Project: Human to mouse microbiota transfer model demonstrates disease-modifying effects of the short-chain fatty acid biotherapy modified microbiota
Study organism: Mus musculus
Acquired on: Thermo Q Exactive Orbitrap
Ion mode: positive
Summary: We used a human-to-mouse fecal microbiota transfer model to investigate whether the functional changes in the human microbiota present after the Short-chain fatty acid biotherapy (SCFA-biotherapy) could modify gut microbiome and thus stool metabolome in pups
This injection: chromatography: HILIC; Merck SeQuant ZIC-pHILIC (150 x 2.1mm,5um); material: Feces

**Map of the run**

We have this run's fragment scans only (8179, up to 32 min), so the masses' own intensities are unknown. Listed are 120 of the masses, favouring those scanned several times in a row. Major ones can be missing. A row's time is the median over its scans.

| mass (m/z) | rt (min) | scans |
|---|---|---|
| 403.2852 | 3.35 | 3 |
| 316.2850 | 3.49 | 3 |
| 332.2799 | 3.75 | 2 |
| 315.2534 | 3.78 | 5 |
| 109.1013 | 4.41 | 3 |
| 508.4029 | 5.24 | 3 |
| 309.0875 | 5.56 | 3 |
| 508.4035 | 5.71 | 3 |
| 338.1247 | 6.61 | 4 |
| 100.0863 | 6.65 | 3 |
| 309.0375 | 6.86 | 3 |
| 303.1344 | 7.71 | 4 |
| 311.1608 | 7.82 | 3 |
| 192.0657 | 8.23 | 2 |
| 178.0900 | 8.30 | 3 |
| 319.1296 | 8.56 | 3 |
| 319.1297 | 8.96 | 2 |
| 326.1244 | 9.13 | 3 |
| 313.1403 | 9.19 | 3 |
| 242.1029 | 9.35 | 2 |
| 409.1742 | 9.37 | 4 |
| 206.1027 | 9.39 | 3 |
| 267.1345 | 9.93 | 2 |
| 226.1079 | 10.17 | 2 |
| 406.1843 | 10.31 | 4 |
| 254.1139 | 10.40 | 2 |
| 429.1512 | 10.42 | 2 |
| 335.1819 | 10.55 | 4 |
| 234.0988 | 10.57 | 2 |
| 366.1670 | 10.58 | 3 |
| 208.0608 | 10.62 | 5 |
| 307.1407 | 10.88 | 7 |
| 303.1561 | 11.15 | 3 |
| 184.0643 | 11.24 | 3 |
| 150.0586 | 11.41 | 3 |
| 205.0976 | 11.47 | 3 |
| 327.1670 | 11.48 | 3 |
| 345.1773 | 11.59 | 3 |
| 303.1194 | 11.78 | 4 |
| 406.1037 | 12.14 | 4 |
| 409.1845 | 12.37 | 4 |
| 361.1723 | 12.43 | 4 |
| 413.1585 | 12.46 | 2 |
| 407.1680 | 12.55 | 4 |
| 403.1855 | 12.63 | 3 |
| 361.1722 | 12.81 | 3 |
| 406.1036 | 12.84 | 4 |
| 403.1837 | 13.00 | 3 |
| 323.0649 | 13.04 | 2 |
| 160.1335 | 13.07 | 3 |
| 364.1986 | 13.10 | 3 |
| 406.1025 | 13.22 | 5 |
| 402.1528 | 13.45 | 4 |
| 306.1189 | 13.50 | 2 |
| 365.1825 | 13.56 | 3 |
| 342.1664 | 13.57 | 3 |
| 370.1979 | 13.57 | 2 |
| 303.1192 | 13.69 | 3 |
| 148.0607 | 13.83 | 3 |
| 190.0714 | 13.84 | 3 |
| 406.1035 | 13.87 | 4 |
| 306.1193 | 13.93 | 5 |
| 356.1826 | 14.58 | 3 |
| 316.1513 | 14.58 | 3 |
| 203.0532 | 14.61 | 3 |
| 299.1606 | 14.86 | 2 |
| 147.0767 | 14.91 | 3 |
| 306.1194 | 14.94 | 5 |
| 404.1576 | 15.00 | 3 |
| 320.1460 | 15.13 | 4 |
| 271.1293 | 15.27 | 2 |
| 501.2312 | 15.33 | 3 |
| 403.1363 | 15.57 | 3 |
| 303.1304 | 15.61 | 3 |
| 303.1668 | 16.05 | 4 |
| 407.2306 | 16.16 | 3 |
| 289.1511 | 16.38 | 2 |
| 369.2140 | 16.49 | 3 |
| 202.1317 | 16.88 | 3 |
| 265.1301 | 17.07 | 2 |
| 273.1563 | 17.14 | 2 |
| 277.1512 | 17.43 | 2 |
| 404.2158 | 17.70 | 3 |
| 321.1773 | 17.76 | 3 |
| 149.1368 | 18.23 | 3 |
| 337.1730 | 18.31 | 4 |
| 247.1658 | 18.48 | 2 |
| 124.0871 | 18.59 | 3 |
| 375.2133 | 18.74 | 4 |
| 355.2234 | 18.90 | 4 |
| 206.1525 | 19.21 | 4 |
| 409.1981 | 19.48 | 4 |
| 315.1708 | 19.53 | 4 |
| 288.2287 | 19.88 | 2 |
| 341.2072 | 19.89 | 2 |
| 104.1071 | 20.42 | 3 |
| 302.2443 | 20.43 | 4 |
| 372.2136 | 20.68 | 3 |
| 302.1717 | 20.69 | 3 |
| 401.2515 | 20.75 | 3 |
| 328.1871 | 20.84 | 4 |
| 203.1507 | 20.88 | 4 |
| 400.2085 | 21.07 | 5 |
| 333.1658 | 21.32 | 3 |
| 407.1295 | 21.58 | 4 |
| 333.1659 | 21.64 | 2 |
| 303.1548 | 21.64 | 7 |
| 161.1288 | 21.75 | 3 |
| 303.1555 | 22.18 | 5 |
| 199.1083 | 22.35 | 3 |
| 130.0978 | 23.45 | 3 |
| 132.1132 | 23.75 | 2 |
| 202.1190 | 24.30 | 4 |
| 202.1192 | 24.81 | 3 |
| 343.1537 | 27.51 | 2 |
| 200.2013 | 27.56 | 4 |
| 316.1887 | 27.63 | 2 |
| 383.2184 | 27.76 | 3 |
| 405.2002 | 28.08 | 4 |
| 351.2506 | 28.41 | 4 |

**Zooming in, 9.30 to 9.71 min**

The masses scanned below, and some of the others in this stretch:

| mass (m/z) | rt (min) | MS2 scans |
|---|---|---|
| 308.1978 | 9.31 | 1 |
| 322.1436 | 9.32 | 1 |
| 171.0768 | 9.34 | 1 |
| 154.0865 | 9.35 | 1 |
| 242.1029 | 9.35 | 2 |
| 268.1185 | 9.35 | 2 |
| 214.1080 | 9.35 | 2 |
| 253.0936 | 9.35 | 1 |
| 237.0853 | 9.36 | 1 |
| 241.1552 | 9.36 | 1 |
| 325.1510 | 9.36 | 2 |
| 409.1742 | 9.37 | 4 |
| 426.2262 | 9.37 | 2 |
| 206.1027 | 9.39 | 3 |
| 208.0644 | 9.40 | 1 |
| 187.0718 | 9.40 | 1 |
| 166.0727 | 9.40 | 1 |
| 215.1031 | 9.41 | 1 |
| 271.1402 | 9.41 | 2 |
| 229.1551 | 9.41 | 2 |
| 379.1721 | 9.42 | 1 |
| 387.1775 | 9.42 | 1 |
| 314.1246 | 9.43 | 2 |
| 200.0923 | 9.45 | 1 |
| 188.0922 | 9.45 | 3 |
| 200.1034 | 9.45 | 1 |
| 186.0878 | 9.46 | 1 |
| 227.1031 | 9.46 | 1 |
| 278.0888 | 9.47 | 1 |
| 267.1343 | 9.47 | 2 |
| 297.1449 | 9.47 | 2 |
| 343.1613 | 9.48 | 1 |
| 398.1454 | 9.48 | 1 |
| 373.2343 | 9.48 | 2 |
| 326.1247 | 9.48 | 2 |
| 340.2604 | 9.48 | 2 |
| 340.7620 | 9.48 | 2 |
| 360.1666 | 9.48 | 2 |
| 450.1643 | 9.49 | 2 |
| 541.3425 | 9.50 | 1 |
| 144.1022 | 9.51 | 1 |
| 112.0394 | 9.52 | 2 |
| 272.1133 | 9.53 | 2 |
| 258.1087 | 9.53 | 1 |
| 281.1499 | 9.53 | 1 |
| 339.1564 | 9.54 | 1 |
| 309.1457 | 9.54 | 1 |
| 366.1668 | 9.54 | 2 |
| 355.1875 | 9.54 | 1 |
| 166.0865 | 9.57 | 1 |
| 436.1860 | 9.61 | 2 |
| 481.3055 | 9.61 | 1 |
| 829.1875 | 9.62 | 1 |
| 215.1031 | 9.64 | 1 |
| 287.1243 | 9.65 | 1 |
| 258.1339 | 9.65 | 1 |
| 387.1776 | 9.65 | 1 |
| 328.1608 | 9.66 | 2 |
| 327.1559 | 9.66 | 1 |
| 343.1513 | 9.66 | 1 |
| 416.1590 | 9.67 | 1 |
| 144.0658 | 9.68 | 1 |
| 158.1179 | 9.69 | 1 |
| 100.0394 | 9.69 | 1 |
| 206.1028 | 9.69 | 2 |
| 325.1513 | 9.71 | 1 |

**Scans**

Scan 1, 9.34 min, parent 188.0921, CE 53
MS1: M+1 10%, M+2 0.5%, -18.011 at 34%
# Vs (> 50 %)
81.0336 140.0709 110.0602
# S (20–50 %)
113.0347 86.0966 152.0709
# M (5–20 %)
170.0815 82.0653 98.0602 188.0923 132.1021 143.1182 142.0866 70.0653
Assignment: The ion is C8H14NO4+.
Peaks:
  70.0653: C4H8N+
  81.0336: C5H5O+
  82.0653: C5H8N+
  86.0966: C5H12N+
  98.0602: C5H8NO+ (loss of C3H6O3)
  110.0602: C6H8NO+ (loss of C2H6O3)
  132.1021: C6H14NO2+ (loss of C2O2)
  140.0709: C7H10NO2+ (loss of CH4O2)
  142.0866: C7H12NO2+ (loss of CH2O2)
  152.0709: C8H10NO2+ (loss of 2 H2O)
  170.0815: C8H12NO3+ (loss of H2O)
  188.0923: precursor

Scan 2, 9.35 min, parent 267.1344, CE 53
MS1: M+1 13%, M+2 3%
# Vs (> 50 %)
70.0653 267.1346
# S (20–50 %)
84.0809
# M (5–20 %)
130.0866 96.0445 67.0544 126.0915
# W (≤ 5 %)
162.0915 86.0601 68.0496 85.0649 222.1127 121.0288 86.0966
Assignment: C13H19N2O4+; most likely C13H18N2O4 as [M+H]+. No structure assigned.
Peaks:
  67.0544: C5H7+
  70.0653: C4H8N+
  84.0809: C5H10N+
  96.0445: C5H6NO+
  126.0915: C7H12NO+
  130.0866: C6H12NO2+
  162.0915: C10H12NO+
  267.1346: precursor

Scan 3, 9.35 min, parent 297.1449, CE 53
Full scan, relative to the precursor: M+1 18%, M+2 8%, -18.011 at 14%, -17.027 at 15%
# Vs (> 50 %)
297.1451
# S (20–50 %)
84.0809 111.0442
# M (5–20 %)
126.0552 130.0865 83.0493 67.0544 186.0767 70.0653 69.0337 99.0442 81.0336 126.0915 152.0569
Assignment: The ion is C14H21N2O5+.
Peaks:
  67.0544: C5H7+
  69.0337: C4H5O+
  70.0653: C4H8N+
  81.0336: C5H5O+
  83.0493: C5H7O+
  84.0809: C5H10N+
  99.0442: C5H7O2+
  111.0442: C6H7O2+
  126.0552: C6H8NO2+
  126.0915: C7H12NO+
  130.0865: C6H12NO2+
  186.0767: C8H12NO4+
  297.1451: precursor

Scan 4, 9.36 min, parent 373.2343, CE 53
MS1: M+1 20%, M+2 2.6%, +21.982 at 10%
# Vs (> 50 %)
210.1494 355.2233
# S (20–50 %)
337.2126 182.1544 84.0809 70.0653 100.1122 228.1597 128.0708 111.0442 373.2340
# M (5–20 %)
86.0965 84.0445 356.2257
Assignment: C18H33N2O6+; most likely C18H32N2O6 as [M+H]+. No structure assigned.
Possible structures for C18H32N2O6 [M+H]+ (probability):
  O=C(O)CCCCC(=O)NCCCCCCNC(=O)CCCCC(=O)O, p=26%
  other, p=74%
Peaks:
  70.0653: C4H8N+
  84.0445: C4H6NO+
  84.0809: C5H10N+
  86.0965: C5H12N+
  100.1122: C6H14N+
  111.0442: C6H7O2+
  128.0708: C6H10NO2+
  182.1544: C11H20NO+
  210.1494: C12H20NO2+
  228.1597: C12H22NO3+
  337.2126: C18H29N2O4+ (loss of 2 H2O)
  355.2233: C18H31N2O5+ (loss of H2O)
  373.2340: precursor

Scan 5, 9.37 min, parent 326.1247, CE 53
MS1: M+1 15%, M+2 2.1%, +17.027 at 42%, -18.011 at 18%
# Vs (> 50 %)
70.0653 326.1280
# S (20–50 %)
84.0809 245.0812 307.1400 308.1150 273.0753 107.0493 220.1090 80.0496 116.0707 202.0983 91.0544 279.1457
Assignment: Neutral losses: H2O to 308.1150. Formula candidates: C15H20NO7+, score 0.85. If right, neutral C15H19NO7, [M+H]+. Assuming C15H20NO7+: fragment formulas: 273.0753 C15H13O5+, 245.0812 C14H13O4+, 116.0707 C5H10NO2+, 107.0493 C7H7O+, 91.0544 C7H7+, 84.0809 C5H10N+, 80.0496 C5H6N+, 70.0653 C4H8N+. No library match.

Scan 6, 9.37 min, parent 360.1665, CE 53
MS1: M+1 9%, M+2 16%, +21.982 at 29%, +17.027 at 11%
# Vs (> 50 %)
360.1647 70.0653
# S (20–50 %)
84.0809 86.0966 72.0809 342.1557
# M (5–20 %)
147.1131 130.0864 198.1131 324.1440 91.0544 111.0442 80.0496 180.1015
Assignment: Best ion formula, uncertain: C16H26NO8+.
Peaks:
  70.0653: C4H8N+
  72.0809: C4H10N+
  80.0496: C5H6N+
  84.0809: C5H10N+
  86.0966: C5H12N+
  91.0544: C7H7+
  111.0442: C6H7O2+
  130.0864: C6H12NO2+
  180.1015: C10H14NO2+
  198.1131: C10H16NO3+
  324.1440: C16H22NO6+ (loss of 2 H2O)
  342.1557: C16H24NO7+ (loss of H2O)
  360.1647: precursor

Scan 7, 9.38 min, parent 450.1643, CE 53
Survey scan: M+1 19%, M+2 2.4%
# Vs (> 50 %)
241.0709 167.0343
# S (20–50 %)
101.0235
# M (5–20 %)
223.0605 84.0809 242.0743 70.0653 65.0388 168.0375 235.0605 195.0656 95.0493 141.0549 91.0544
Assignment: Fragments with one fitting formula: 141.0549 C7H9O3+, 101.0235 C4H5O3+, 95.0493 C6H7O+, 91.0544 C7H7+, 84.0809 C5H10N+, 70.0653 C4H8N+, 65.0388 C5H5+. Formula candidates: C17H29N3O9P+, score 0.45. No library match.

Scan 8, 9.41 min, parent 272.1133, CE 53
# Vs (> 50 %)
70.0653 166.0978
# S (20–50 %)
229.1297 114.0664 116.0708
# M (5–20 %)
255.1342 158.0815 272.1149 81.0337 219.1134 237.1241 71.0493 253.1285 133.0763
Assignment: Best ion formula, uncertain: C12H18NO6+. This spectrum alone may not be enough to confirm it. The spectrum may be mixed.

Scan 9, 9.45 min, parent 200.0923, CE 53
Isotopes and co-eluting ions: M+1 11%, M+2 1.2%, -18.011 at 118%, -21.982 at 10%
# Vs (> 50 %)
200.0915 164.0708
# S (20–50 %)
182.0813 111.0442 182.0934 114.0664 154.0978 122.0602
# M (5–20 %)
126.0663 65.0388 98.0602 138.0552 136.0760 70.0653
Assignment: The ion is C9H14NO4+.
Peaks:
  65.0388: C5H5+
  70.0653: C4H8N+
  98.0602: C5H8NO+
  111.0442: C6H7O2+ (loss of C3H7NO2)
  122.0602: C7H8NO+ (loss of C2H6O3)
  136.0760: C8H10NO+ (loss of CH2O2 + H2O)
  138.0552: C7H8NO2+ (loss of C2H6O2)
  164.0708: C9H10NO2+ (loss of 2 H2O)
  182.0813: C9H12NO3+ (loss of H2O)
  200.0915: precursor

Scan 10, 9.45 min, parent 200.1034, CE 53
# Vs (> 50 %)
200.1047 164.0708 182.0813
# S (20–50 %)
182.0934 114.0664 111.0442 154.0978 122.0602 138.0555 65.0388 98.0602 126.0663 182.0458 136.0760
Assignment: Best ion formula, uncertain: C8H14N3O3+. The spectrum may be mixed.
Peaks:
  65.0388: C5H5+
  98.0602: C5H8NO+
  111.0442: C6H7O2+ (loss of C2H7N3O)
  114.0664: C4H8N3O+ (loss of C4H6O2)
  122.0602: C7H8NO+ (loss of CH6N2O2)
  126.0663: C5H8N3O+ (loss of C3H6O2)
  138.0555: C7H8NO2+ (loss of CH6N2O)
  154.0978: C7H12N3O+ (loss of CH2O2)
  182.0934: C8H12N3O2+ (loss of H2O)
  200.1047: precursor

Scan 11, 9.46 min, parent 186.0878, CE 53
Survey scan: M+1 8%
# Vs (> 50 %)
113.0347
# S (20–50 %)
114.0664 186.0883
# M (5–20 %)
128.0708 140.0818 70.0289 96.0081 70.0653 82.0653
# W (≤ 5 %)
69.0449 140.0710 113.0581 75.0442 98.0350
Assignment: C7H12N3O3+; most likely C7H11N3O3 as [M+H]+. No structure assigned.
Peaks:
  70.0289: C3H4NO+
  70.0653: C4H8N+
  82.0653: C5H8N+
  96.0081: C4H2NO2+ (loss of C3H10N2O)
  113.0347: C4H5N2O2+ (loss of C3H7NO)
  114.0664: C4H8N3O+ (loss of C3H4O2)
  128.0708: C6H10NO2+ (loss of CH2N2O)
  140.0818: C6H10N3O+ (loss of CH2O2)
  186.0883: precursor

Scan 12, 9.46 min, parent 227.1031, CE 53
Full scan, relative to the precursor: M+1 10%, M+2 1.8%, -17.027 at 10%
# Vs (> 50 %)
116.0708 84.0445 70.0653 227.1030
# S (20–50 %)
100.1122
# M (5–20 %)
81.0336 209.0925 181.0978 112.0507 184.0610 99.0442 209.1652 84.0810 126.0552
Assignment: C10H14N2O4, [M+H]+: PyroGlu-Pro or an isomer (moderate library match). O=C1CCC(C(=O)N2CCCC2C(=O)O)N1. Belongs to Organic acids and derivatives / Carboxylic acids and derivatives.
Peaks:
  70.0653: C4H8N+
  84.0445: C4H6NO+
  84.0810: C5H10N+
  116.0708: C5H10NO2+
  126.0552: C6H8NO2+
  181.0978: C9H13N2O2+ (loss of CH2O2)
  209.0925: C10H13N2O3+ (loss of H2O)
  227.1030: precursor

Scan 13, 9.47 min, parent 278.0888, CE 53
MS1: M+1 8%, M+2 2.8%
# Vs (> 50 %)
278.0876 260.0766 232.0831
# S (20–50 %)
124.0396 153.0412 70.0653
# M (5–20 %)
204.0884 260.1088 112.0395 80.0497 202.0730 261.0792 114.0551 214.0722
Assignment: Neutral losses: CH2O2 to 232.0831, CH2O2 + H2O to 214.0722, C2H2O3 to 204.0884. Fragments with one fitting formula: 124.0396 C6H6NO2+, 114.0551 C5H8NO2+, 112.0395 C5H6NO2+, 80.0497 C5H6N+, 70.0653 C4H8N+. Possible markers: 70.0653 (proline immonium). No formula scored well. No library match.

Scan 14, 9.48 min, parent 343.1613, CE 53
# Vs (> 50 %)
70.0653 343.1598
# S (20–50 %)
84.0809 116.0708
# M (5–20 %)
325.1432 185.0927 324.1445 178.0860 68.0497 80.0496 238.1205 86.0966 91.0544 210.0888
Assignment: Fragments with one fitting formula: 116.0708 C5H10NO2+, 91.0544 C7H7+, 86.0966 C5H12N+, 84.0809 C5H10N+, 80.0496 C5H6N+, 70.0653 C4H8N+, 68.0497 C4H6N+. Possible markers: 84.0809 (lysine or pipecolate immonium), 70.0653 (proline immonium). Formula candidates: C14H23N4O6+, score 0.14. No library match. The spectrum may be mixed.

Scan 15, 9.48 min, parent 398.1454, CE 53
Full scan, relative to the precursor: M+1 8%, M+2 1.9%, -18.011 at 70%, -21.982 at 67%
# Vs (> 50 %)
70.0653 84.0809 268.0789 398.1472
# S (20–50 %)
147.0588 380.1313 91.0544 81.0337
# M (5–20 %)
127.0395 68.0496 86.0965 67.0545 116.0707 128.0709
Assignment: Fragments with one fitting formula: 128.0709 C6H10NO2+, 127.0395 C6H7O3+, 116.0707 C5H10NO2+, 91.0544 C7H7+, 86.0965 C5H12N+, 84.0809 C5H10N+, 81.0337 C5H5O+, 70.0653 C4H8N+, 68.0496 C4H6N+, 67.0545 C5H7+. Possible markers: 91.0544 (benzyl or tropylium), 86.0965 (leucine or isoleucine immonium), 84.0809 (lysine or pipecolate immonium). No formula scored well. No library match.

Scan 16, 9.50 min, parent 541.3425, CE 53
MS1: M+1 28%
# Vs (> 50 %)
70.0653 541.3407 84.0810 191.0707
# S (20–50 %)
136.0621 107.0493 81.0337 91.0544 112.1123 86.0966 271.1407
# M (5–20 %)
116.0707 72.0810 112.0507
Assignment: Fragments with one fitting formula: 136.0621 C5H6N5+, 116.0707 C5H10NO2+, 112.1123 C7H14N+, 112.0507 C4H6N3O+, 107.0493 C7H7O+, 91.0544 C7H7+, 86.0966 C5H12N+, 84.0810 C5H10N+, 81.0337 C5H5O+, 72.0810 C4H10N+, 70.0653 C4H8N+. Possible markers: 136.0621 (protonated adenine), 91.0544 (benzyl or tropylium), 86.0966 (leucine or isoleucine immonium). Formula candidates: C27H49N4O5S+, score 0.13. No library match.

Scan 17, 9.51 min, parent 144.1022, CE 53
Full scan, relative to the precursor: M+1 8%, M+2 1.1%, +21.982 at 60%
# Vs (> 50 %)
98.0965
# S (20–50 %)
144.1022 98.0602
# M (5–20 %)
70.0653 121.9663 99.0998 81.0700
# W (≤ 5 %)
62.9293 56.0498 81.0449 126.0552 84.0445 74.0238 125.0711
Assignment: The ion is C7H14NO2+. Class: Carboxylic acids and derivatives.
Peaks:
  70.0653: C4H8N+ (loss of C3H6O2)
  81.0700: C6H9+ (loss of CH5NO2)
  98.0602: C5H8NO+ (loss of C2H6O)
  98.0965: C6H12N+ (loss of CH2O2)
  144.1022: precursor

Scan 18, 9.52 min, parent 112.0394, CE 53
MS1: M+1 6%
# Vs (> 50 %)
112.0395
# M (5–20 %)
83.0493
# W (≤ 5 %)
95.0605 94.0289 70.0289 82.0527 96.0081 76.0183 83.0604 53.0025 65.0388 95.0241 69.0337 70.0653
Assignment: The ion is C5H6NO2+.

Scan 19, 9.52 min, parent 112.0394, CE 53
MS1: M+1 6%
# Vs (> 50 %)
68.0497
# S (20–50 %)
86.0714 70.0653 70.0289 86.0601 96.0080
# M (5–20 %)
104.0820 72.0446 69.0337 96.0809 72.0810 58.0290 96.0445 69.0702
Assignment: The ion is C5H6NO2+.
Possible structures for C5H5NO2 [M+H]+ (probability):
  N-Methylmaleimide, CN1C(=O)C=CC1=O, p=10%
  Pyrrole-2-carboxylic acid, O=C(O)c1ccc[nH]1, p=7%
  5-methyl-1,3-oxazin-2-one, Cc1cnc(=O)oc1, p=5%
  other, p=78%
Peaks:
  58.0290: C2H4NO+ (loss of C3H2O)
  68.0497: C4H6N+ (loss of CO2)
  69.0337: C4H5O+ (loss of HNCO)
  70.0289: C3H4NO+ (loss of C2H2O)
  96.0080: C4H2NO2+ (loss of CH4)

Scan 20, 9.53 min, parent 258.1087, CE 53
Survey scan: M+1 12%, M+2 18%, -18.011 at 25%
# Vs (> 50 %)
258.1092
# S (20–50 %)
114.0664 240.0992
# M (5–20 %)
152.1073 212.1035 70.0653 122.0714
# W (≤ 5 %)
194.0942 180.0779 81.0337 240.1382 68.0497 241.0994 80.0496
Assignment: Best ion formula, uncertain: C10H16N3O5+.
Peaks:
  68.0497: C4H6N+
  70.0653: C4H8N+
  80.0496: C5H6N+
  81.0337: C5H5O+
  114.0664: C4H8N3O+
  122.0714: C6H8N3+
  152.1073: C9H14NO+
  180.0779: C8H10N3O2+ (loss of C2H6O3)
  212.1035: C9H14N3O3+ (loss of CH2O2)
  240.0992: C10H14N3O4+ (loss of H2O)
  258.1092: precursor

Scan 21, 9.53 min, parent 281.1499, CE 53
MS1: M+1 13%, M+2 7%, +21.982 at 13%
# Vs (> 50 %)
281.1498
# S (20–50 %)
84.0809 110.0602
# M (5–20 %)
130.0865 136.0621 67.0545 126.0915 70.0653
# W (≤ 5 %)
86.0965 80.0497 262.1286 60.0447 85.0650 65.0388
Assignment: C14H21N2O4+; most likely C14H20N2O4 as [M+H]+. No structure assigned. Class: Carboxylic acids and derivatives.
Possible structures for C14H20N2O4 [M+H]+ (probability):
  CC(=O)NC(CCCCNc1ccc(O)cc1)C(=O)O (in silico), p=11%
  other, p=89%
Peaks:
  60.0447: C2H6NO+
  65.0388: C5H5+
  67.0545: C5H7+
  70.0653: C4H8N+
  80.0497: C5H6N+
  84.0809: C5H10N+
  85.0650: C5H9O+
  86.0965: C5H12N+
  110.0602: C6H8NO+
  126.0915: C7H12NO+
  130.0865: C6H12NO2+
  281.1498: precursor

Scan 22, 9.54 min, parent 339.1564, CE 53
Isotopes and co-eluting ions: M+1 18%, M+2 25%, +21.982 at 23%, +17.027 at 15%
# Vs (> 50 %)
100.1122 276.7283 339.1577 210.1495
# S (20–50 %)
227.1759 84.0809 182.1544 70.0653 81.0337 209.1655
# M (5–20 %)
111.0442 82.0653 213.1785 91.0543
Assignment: Fragments with one fitting formula: 111.0442 C6H7O2+, 100.1122 C6H14N+, 91.0543 C7H7+, 84.0809 C5H10N+, 82.0653 C5H8N+, 81.0337 C5H5O+, 70.0653 C4H8N+. Possible markers: 84.0809 (lysine or pipecolate immonium), 70.0653 (proline immonium). No formula scored well. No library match.

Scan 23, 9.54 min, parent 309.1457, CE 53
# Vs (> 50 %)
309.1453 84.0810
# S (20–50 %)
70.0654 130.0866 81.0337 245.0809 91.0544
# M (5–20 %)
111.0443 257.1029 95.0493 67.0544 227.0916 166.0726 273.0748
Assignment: Fragments with one fitting formula: 130.0866 C6H12NO2+, 111.0443 C6H7O2+, 95.0493 C6H7O+, 91.0544 C7H7+, 84.0810 C5H10N+, 81.0337 C5H5O+, 70.0654 C4H8N+, 67.0544 C5H7+. Possible markers: 91.0544 (benzyl or tropylium), 84.0810 (lysine or pipecolate immonium), 70.0654 (proline immonium). No formula scored well. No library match. The spectrum may be mixed.

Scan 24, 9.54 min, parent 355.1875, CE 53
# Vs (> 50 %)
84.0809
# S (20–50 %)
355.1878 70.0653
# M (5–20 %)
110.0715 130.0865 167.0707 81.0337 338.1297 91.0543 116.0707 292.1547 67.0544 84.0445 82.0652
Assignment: Fragments with one fitting formula: 167.0707 C9H11O3+, 130.0865 C6H12NO2+, 116.0707 C5H10NO2+, 110.0715 C5H8N3+, 91.0543 C7H7+, 84.0809 C5H10N+, 84.0445 C4H6NO+, 82.0652 C5H8N+, 81.0337 C5H5O+, 70.0653 C4H8N+, 67.0544 C5H7+. Possible markers: 110.0715 (histidine immonium), 84.0809 (lysine or pipecolate immonium), 70.0653 (proline immonium). Formula candidates: C17H27N2O6+, score 0.30. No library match. The spectrum may be mixed.

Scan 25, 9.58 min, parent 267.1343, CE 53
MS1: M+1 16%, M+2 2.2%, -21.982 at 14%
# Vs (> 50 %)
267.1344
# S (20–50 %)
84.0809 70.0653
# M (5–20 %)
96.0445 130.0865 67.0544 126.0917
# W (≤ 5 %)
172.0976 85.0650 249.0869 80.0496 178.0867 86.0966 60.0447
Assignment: The ion is C13H19N2O4+.
Possible structures for C13H18N2O4 [M+H]+ (probability):
  CC(=O)NC(CCCCn1ccc(=O)cc1)C(=O)O (in silico), p=12%
  CC(=O)NC(CCCC[n+]1cccc(O)c1)C(=O)[O-] (in silico), p=3%
  other, p=85%
Peaks:
  60.0447: C2H6NO+
  67.0544: C5H7+
  70.0653: C4H8N+
  80.0496: C5H6N+
  84.0809: C5H10N+
  85.0650: C5H9O+
  86.0966: C5H12N+
  96.0445: C5H6NO+
  126.0917: C7H12NO+
  130.0865: C6H12NO2+
  172.0976: C8H14NO3+ (loss of C5H5NO)
  178.0867: C10H12NO2+ (loss of C3H7NO2)
  267.1344: precursor

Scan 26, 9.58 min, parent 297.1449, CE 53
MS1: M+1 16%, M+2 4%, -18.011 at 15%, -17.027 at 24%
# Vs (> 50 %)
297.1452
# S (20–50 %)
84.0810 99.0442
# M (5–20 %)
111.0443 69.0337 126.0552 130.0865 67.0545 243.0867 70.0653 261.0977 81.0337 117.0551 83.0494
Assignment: Best ion formula, uncertain: C14H21N2O5+.
Peaks:
  67.0545: C5H7+
  69.0337: C4H5O+
  70.0653: C4H8N+
  81.0337: C5H5O+
  83.0494: C5H7O+
  84.0810: C5H10N+
  99.0442: C5H7O2+
  111.0443: C6H7O2+
  117.0551: C5H9O3+
  126.0552: C6H8NO2+
  130.0865: C6H12NO2+
  297.1452: precursor

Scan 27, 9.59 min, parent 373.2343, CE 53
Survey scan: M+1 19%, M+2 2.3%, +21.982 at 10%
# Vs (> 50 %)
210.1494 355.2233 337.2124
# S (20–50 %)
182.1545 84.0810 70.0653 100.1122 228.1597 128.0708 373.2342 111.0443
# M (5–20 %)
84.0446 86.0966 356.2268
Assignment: Best ion formula, uncertain: C18H33N2O6+.
Peaks:
  70.0653: C4H8N+
  84.0446: C4H6NO+
  84.0810: C5H10N+
  86.0966: C5H12N+
  100.1122: C6H14N+
  111.0443: C6H7O2+
  128.0708: C6H10NO2+
  182.1545: C11H20NO+
  210.1494: C12H20NO2+
  228.1597: C12H22NO3+
  337.2124: C18H29N2O4+ (loss of 2 H2O)
  355.2233: C18H31N2O5+ (loss of H2O)
  373.2342: precursor

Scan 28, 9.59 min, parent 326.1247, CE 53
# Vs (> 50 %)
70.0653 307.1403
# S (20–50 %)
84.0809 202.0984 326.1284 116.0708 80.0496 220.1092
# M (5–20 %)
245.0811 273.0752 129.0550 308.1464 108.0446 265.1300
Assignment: Fragments with one fitting formula: 129.0550 C6H9O3+, 116.0708 C5H10NO2+, 108.0446 C6H6NO+, 84.0809 C5H10N+, 80.0496 C5H6N+, 70.0653 C4H8N+. Possible markers: 84.0809 (lysine or pipecolate immonium), 70.0653 (proline immonium). No formula scored well. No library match. The spectrum may be mixed.

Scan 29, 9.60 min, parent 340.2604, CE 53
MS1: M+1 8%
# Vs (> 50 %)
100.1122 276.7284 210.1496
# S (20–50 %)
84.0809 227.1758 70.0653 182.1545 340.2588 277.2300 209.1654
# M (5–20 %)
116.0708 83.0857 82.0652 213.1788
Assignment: Fragments with one fitting formula: 116.0708 C5H10NO2+, 100.1122 C6H14N+, 84.0809 C5H10N+, 83.0857 C6H11+, 82.0652 C5H8N+, 70.0653 C4H8N+. Possible markers: 84.0809 (lysine or pipecolate immonium), 70.0653 (proline immonium). No formula scored well. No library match.

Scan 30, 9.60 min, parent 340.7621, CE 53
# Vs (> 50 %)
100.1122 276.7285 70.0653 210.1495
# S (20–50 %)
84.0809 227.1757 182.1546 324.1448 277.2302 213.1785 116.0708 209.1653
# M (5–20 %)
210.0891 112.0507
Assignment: Fragments with one fitting formula: 116.0708 C5H10NO2+, 112.0507 C4H6N3O+, 100.1122 C6H14N+, 84.0809 C5H10N+, 70.0653 C4H8N+. Possible markers: 84.0809 (lysine or pipecolate immonium), 70.0653 (proline immonium). No formula scored well. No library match. The spectrum may be mixed.

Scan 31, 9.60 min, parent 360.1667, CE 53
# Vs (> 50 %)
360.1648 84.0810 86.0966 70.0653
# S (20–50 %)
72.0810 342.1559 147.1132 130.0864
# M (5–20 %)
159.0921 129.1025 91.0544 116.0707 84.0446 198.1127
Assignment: Best ion formula, uncertain: C16H26NO8+. The spectrum may be mixed.
Peaks:
  70.0653: C4H8N+
  72.0810: C4H10N+
  84.0446: C4H6NO+
  84.0810: C5H10N+
  86.0966: C5H12N+
  91.0544: C7H7+
  116.0707: C5H10NO2+
  130.0864: C6H12NO2+
  198.1127: C10H16NO3+
  342.1559: C16H24NO7+ (loss of H2O)
  360.1648: precursor

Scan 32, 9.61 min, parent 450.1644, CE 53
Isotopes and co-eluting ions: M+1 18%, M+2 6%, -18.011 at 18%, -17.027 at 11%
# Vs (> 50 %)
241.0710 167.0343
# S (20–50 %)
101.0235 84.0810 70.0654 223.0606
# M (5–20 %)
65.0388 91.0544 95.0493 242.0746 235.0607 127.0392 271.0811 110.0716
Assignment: Fragments with one fitting formula: 127.0392 C6H7O3+, 110.0716 C5H8N3+, 101.0235 C4H5O3+, 95.0493 C6H7O+, 91.0544 C7H7+, 84.0810 C5H10N+, 70.0654 C4H8N+, 65.0388 C5H5+. Possible markers: 84.0810 (lysine or pipecolate immonium), 70.0654 (proline immonium). Formula candidates: C17H29N3O9P+, score 0.39. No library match.

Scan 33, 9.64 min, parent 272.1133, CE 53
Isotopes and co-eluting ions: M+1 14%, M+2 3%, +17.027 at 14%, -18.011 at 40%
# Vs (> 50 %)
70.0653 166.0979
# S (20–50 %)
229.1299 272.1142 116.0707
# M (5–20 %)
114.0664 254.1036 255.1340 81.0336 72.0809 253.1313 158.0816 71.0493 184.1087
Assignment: Best ion formula, uncertain: C12H18NO6+. This spectrum alone may not be enough to confirm it.
Possible structures for C12H17NO6 [M+H]+ (probability):
  O=C(O)c1ccccc1NCC(O)C(O)C(O)CO, p=37%
  other, p=63%
Peaks:
  70.0653: C4H8N+
  71.0493: C4H7O+
  72.0809: C4H10N+
  81.0336: C5H5O+
  116.0707: C5H10NO2+
  158.0816: C7H12NO3+
  254.1036: C12H16NO5+ (loss of H2O)
  272.1142: precursor

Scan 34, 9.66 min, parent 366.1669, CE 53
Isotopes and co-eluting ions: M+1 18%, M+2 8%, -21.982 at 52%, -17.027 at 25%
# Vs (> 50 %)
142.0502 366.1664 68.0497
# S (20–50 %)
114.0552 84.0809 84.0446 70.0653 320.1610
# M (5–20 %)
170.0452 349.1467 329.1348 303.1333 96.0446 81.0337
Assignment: Formula C17H23N3O6 ([M+H]+), rings plus double bonds: 8. No structure assigned.
Peaks:
  68.0497: C4H6N+
  70.0653: C4H8N+
  81.0337: C5H5O+
  84.0446: C4H6NO+
  84.0809: C5H10N+
  96.0446: C5H6NO+
  114.0552: C5H8NO2+
  142.0502: C6H8NO3+
  170.0452: C7H8NO4+
  320.1610: C16H22N3O4+ (loss of CH2O2)
  366.1664: precursor

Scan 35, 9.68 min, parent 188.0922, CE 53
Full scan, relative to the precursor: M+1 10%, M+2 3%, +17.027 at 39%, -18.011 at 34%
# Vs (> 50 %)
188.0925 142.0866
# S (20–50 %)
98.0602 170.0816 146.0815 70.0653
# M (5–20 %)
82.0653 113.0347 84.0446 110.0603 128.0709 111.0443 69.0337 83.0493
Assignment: The ion is C8H14NO4+.
Peaks:
  69.0337: C4H5O+
  70.0653: C4H8N+
  82.0653: C5H8N+
  83.0493: C5H7O+
  84.0446: C4H6NO+
  98.0602: C5H8NO+ (loss of C3H6O3)
  110.0603: C6H8NO+ (loss of C2H6O3)
  111.0443: C6H7O2+ (loss of C2H7NO2)
  128.0709: C6H10NO2+ (loss of C2H4O2)
  142.0866: C7H12NO2+ (loss of CH2O2)
  146.0815: C6H12NO3+ (loss of C2H2O)
  170.0816: C8H12NO3+ (loss of H2O)
  188.0925: precursor

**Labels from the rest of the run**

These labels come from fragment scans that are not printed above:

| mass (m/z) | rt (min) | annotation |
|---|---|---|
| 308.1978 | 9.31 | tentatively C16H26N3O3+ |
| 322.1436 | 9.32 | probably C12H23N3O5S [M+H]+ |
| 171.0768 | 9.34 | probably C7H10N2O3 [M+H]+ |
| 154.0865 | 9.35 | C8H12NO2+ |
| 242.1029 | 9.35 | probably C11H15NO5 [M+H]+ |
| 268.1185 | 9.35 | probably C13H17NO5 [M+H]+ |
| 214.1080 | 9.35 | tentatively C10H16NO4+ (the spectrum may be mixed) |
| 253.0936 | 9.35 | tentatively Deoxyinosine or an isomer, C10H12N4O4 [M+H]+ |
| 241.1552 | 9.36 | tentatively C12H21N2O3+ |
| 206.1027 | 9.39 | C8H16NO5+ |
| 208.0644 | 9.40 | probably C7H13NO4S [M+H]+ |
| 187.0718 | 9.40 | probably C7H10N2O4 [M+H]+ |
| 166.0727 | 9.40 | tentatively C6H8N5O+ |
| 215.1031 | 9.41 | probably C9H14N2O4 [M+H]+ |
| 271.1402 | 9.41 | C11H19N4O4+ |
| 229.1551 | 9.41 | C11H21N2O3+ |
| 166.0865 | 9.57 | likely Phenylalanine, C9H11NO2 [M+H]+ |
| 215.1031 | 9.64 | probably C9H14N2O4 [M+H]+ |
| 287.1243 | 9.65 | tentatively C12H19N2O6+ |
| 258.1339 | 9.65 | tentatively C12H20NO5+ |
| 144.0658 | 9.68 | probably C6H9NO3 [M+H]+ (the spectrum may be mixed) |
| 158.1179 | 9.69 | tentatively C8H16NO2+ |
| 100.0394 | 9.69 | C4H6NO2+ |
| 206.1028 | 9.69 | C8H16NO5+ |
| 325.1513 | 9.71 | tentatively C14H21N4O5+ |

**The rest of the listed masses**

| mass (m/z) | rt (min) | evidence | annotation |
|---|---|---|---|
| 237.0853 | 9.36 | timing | probably [M+Na]+ of the molecule that gives 215.1031 (C9H14N2O4) |
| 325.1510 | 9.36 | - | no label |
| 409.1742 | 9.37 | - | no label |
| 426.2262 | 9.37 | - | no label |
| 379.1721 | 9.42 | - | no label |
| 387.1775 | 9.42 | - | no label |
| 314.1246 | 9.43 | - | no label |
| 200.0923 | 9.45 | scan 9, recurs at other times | C9H14NO4+ (perhaps background, or a peak's tail) |
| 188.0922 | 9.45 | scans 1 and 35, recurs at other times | C8H14NO4+ (perhaps background, or a peak's tail) |
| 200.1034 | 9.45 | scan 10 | tentatively C8H14N3O3+ (the spectrum may be mixed) |
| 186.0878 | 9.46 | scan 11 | probably C7H11N3O3 [M+H]+ |
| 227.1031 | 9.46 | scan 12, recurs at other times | tentatively PyroGlu-Pro or an isomer, C10H14N2O4 [M+H]+ (perhaps background, or a peak's tail) |
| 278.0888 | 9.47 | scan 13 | no label |
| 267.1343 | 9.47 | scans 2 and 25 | probably C13H18N2O4 [M+H]+ |
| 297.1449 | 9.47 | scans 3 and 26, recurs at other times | C14H21N2O5+ (perhaps background, or a peak's tail) |
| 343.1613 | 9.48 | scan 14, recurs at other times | no label (perhaps background, or a peak's tail) |
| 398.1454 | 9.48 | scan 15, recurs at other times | no label (perhaps background, or a peak's tail) |
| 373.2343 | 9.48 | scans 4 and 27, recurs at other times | probably C18H32N2O6 [M+H]+ (perhaps background, or a peak's tail) |
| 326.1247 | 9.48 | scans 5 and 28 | no label |
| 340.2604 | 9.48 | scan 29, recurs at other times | no label (perhaps background, or a peak's tail) |
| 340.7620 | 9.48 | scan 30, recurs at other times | no label (perhaps background, or a peak's tail) |
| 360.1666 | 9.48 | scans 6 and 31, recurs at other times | tentatively C16H26NO8+ (perhaps background, or a peak's tail) |
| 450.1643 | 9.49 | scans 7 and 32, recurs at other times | no label (perhaps background, or a peak's tail) |
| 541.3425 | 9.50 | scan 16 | no label |
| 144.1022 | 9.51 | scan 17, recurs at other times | C7H14NO2+ (perhaps background, or a peak's tail) |
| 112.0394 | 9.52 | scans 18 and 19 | probably C5H6NO2+ |
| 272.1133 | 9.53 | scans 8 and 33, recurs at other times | tentatively C12H18NO6+ (the spectrum may be mixed) (perhaps background, or a peak's tail) |
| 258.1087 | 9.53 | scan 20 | tentatively C10H16N3O5+ |
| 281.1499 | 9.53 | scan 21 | probably C14H20N2O4 [M+H]+ |
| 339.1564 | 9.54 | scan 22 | no label |
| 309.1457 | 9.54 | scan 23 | no label |
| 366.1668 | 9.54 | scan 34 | probably C17H23N3O6 [M+H]+ |
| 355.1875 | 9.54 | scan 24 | no label |
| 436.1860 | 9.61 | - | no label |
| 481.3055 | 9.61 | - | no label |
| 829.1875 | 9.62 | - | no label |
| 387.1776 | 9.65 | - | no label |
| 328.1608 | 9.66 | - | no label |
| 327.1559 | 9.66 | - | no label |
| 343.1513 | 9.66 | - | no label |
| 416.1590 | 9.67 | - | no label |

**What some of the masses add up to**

- At 9.41 min, 2 masses probably come from one molecule, C9H14N2O4: 215.1031 [M+H]+ and 237.0853 [M+Na]+.